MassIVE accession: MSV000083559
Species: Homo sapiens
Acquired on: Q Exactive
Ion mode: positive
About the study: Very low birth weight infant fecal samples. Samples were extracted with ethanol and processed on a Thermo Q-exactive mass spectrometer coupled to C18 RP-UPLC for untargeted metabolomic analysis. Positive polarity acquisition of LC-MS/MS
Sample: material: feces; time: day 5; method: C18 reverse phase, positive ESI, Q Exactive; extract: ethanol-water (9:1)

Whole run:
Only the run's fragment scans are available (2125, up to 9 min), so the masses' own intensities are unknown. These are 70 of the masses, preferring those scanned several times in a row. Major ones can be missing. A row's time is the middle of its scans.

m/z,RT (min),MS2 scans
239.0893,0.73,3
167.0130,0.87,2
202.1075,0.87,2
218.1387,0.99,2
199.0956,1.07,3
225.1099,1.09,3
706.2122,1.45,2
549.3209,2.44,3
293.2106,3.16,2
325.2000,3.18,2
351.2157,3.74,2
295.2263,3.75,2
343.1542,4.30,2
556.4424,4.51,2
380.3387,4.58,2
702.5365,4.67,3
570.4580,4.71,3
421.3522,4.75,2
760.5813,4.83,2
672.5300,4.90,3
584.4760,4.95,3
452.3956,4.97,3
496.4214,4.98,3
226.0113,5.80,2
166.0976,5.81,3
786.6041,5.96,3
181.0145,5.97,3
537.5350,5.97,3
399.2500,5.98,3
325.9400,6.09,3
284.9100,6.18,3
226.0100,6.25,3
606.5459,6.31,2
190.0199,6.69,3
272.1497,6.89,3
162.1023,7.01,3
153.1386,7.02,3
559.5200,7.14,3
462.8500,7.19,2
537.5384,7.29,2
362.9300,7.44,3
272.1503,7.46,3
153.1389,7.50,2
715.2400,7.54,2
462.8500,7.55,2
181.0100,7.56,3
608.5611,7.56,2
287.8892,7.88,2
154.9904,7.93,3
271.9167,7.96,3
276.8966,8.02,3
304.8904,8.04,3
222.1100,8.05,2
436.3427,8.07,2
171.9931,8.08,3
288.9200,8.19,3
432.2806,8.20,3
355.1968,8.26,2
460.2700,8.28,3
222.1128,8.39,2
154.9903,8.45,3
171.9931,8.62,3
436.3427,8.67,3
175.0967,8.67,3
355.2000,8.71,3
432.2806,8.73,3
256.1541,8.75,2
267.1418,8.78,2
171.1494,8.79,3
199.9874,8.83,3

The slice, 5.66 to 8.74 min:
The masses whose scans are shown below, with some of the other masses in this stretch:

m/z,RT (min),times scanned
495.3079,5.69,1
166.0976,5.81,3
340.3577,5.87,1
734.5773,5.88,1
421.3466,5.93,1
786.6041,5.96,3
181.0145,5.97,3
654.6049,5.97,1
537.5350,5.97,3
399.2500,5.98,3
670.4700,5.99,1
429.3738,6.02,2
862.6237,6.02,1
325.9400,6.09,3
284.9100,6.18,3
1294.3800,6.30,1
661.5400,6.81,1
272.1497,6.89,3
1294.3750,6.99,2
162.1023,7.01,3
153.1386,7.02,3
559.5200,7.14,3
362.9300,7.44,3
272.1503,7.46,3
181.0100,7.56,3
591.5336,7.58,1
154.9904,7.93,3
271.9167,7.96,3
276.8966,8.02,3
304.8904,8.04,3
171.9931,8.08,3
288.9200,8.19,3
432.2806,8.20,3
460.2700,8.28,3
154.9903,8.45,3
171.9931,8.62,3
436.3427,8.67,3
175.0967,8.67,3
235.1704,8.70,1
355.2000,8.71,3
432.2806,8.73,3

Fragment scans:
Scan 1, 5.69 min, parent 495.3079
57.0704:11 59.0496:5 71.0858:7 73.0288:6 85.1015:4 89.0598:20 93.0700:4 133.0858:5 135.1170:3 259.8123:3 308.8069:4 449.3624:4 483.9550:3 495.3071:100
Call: C29H44NaO5+; most likely C29H44O5 as [M+Na]+. No structure assigned. Another ion of the same compound would help confirm this. Estimated probability 0.84.
Annotated peaks: 495.3071: precursor; 135.1170: C10H15+; 93.0700: C7H9+; 85.1015: C6H13+; 73.0288: C3H5O2+; 71.0858: C5H11+; 59.0496: C3H7O+; 57.0704: C4H9+

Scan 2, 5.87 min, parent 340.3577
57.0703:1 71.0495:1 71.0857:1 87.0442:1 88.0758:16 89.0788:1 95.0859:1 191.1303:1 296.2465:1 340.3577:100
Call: C22H46NO+; most likely C22H45NO as [M+H]+. No structure assigned. Estimated probability 0.98.
Possible structures for C22H45NO [M+H]+ (probability): N-octadecylbutanamide, CCCCCCCCCCCCCCCCCCNC(=O)CCC (47%); 2-methyl-N-octadecylpropanamide, CCCCCCCCCCCCCCCCCCNC(=O)C(C)C (4%); other (49%)
Annotated peaks: 340.3577: precursor; 88.0758: C4H10NO+; 71.0857: C5H11+; 71.0495: C4H7O+; 57.0703: C4H9+

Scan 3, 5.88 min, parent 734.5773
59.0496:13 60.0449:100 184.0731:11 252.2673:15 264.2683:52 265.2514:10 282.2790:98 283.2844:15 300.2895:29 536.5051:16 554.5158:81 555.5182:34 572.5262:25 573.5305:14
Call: C40H80NO10+; most likely C40H79NO10 as [M+H]+. No structure assigned. Estimated probability 0.99.
Annotated peaks: 572.5262: C34H70NO5+ (loss of C6H10O5); 554.5158: C34H68NO4+ (loss of C6H12O6); 536.5051: C34H66NO3+ (loss of C6H14O7); 300.2895: C18H38NO2+; 282.2790: C18H36NO+; 265.2514: C18H33O+; 264.2683: C18H34N+; 252.2673: C17H34N+; 60.0449: C2H6NO+; 59.0496: C3H7O+

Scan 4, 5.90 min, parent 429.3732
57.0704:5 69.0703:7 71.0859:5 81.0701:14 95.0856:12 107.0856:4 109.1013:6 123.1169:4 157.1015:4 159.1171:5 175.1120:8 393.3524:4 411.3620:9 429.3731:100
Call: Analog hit: cholestan-6-oxo-3,5-diol (LMST01010126) | CC(C)CCCC(C)C1CCC2C3CC(=O)C4(O)CC(O)CCC4(C)C3CCC12C | [M+H-H2O]+ | delta +28.0313 | +C2H4. That gives C29H49O2+. Treat the relationship as a lead only.
Annotated peaks: 429.3731: precursor; 411.3620: C29H47O+ (loss of H2O); 393.3524: C29H45+ (loss of 2 H2O); 175.1120: C12H15O+; 159.1171: C12H15+; 157.1015: C12H13+; 123.1169: C9H15+; 109.1013: C8H13+; 107.0856: C8H11+; 95.0856: C7H11+; 81.0701: C6H9+; 71.0859: C5H11+; 69.0703: C5H9+; 57.0704: C4H9+

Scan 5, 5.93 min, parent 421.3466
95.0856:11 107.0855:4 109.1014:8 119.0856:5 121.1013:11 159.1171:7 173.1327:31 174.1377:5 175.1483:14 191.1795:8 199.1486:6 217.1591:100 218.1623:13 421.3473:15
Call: The ion is C30H45O+. Estimated probability 0.98.
Annotated peaks: 421.3473: precursor; 217.1591: C15H21O+; 199.1486: C15H19+; 191.1795: C14H23+; 175.1483: C13H19+; 173.1327: C13H17+; 159.1171: C12H15+; 121.1013: C9H13+; 119.0856: C9H11+; 109.1014: C8H13+; 107.0855: C8H11+; 95.0856: C7H11+

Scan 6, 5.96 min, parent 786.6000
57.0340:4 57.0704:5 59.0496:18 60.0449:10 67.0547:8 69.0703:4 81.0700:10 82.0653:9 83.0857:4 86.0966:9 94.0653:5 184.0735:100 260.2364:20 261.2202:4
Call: Fragments are those of a phosphatidylcholine. Mass fits PC 36:2, C44H84NO8P, as [M+H]+. Only the total of carbons and double bonds is known.
Annotated peaks: 261.2202: C18H29O+; 260.2364: C18H30N+; 184.0735: C5H15NO4P+; 94.0653: C6H8N+; 86.0966: C5H12N+; 83.0857: C6H11+; 82.0653: C5H8N+; 81.0700: C6H9+; 69.0703: C5H9+; 67.0547: C5H7+; 60.0449: C2H6NO+; 59.0496: C3H7O+; 57.0704: C4H9+; 57.0340: C3H5O+

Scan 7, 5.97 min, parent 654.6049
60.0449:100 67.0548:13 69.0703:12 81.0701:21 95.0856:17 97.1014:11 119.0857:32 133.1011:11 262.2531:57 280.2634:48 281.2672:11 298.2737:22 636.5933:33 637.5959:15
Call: The ion is C40H80NO5+. Estimated probability 0.99.
Annotated peaks: 636.5933: C40H78NO4+ (loss of H2O); 298.2737: C18H36NO2+; 280.2634: C18H34NO+; 262.2531: C18H32N+; 133.1011: C10H13+; 119.0857: C9H11+; 97.1014: C7H13+; 95.0856: C7H11+; 81.0701: C6H9+; 69.0703: C5H9+; 67.0548: C5H7+; 60.0449: C2H6NO+

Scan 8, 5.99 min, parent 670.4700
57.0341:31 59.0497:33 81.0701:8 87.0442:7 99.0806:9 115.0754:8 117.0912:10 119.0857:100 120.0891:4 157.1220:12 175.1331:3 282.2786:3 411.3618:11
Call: By mass alone: 119.0857 C9H11+, 87.0442 C4H7O2+, 81.0701 C6H9+, 59.0497 C3H7O+, 57.0341 C3H5O+. Candidate ion formulas, none certain: C40H64NO7+, score 0.47; C37H68NO7S+, score 0.17. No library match.

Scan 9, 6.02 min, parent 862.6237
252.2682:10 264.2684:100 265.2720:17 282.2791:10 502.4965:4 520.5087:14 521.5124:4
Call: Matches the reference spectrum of Hex2Cer 18:1;O2/16:0: C46H87NO13, ion [M+H]+. Double-bond positions are not determined.
Annotated peaks: 520.5087: C34H66NO2+; 502.4965: C34H64NO+; 282.2791: C18H36NO+; 264.2684: C18H34N+; 252.2682: C17H34N+

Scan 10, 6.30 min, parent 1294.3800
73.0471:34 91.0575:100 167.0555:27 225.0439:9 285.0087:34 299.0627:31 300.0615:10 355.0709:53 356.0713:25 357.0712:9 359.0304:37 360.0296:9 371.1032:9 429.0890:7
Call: Reads as siloxane background ion. Estimated probability 0.95.

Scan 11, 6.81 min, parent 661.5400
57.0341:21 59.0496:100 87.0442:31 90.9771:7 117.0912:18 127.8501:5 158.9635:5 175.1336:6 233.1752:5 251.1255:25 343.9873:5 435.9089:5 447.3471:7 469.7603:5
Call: Tentative composition C39H74NaO6+.
Annotated peaks: 447.3471: C26H48NaO4+; 251.1255: C12H20NaO4+; 233.1752: C12H25O4+; 175.1336: C9H19O3+; 117.0912: C6H13O2+; 87.0442: C4H7O2+; 59.0496: C3H7O+; 57.0341: C3H5O+

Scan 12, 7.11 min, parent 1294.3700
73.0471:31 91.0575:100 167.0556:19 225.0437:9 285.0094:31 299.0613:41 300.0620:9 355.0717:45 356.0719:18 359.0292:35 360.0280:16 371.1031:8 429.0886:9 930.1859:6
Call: Reads as siloxane background ion. Estimated probability 0.95.

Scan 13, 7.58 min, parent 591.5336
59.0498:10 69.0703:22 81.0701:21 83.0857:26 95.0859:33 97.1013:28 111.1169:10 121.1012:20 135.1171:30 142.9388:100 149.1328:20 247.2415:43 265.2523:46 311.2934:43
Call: Tentative composition C38H71O4+. The call may need more than this one scan. Estimated probability 0.70.
Annotated peaks: 311.2934: C20H39O2+; 265.2523: C18H33O+; 247.2415: C18H31+; 149.1328: C11H17+; 135.1171: C10H15+; 121.1012: C9H13+; 111.1169: C8H15+; 97.1013: C7H13+; 95.0859: C7H11+; 83.0857: C6H11+; 81.0701: C6H9+; 69.0703: C5H9+; 59.0498: C3H7O+

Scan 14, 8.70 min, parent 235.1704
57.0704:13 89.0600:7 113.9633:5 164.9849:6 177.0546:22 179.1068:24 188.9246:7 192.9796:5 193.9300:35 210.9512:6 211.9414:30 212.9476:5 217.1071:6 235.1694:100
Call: C15H23O2+; most likely C15H22O2 as [M+H]+. No structure assigned.

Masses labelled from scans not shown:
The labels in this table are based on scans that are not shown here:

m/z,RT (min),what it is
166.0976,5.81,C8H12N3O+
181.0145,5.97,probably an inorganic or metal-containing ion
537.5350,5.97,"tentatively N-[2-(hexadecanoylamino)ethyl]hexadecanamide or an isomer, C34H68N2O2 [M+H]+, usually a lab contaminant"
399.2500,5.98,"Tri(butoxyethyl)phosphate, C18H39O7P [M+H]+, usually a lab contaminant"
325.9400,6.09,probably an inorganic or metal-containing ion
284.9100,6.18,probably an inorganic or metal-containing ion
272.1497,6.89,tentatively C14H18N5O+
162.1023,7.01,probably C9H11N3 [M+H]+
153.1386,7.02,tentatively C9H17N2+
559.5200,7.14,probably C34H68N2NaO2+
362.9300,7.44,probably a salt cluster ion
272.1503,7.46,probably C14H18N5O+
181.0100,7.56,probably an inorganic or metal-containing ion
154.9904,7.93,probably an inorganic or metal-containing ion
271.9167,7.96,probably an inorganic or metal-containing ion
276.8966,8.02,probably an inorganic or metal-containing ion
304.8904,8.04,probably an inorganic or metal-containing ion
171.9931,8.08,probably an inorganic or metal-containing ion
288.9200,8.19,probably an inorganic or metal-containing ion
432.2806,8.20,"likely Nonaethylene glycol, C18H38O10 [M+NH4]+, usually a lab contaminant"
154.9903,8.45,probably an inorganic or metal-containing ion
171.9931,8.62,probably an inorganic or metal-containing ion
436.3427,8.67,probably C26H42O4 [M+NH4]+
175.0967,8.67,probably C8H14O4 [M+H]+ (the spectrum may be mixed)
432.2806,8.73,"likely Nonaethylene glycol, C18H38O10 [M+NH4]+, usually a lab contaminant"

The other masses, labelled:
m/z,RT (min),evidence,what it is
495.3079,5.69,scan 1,probably C29H44O5 [M+Na]+
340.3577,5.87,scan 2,probably C22H45NO [M+H]+
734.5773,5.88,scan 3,probably C40H79NO10 [M+H]+
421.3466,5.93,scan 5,C30H45O+
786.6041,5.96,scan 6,"PC 36:2, C44H84NO8P [M+H]+"
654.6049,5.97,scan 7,C40H80NO5+
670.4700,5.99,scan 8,not assigned
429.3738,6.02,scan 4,C29H49O2+
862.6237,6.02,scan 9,"putatively Hex2Cer 18:1;O2/16:0, C46H87NO13 [M+H]+"
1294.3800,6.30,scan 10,probably a siloxane background ion
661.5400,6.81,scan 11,tentatively C39H74NaO6+
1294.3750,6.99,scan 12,probably a siloxane background ion
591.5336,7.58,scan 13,tentatively C38H71O4+
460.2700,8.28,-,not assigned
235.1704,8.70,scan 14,probably C15H22O2 [M+H]+
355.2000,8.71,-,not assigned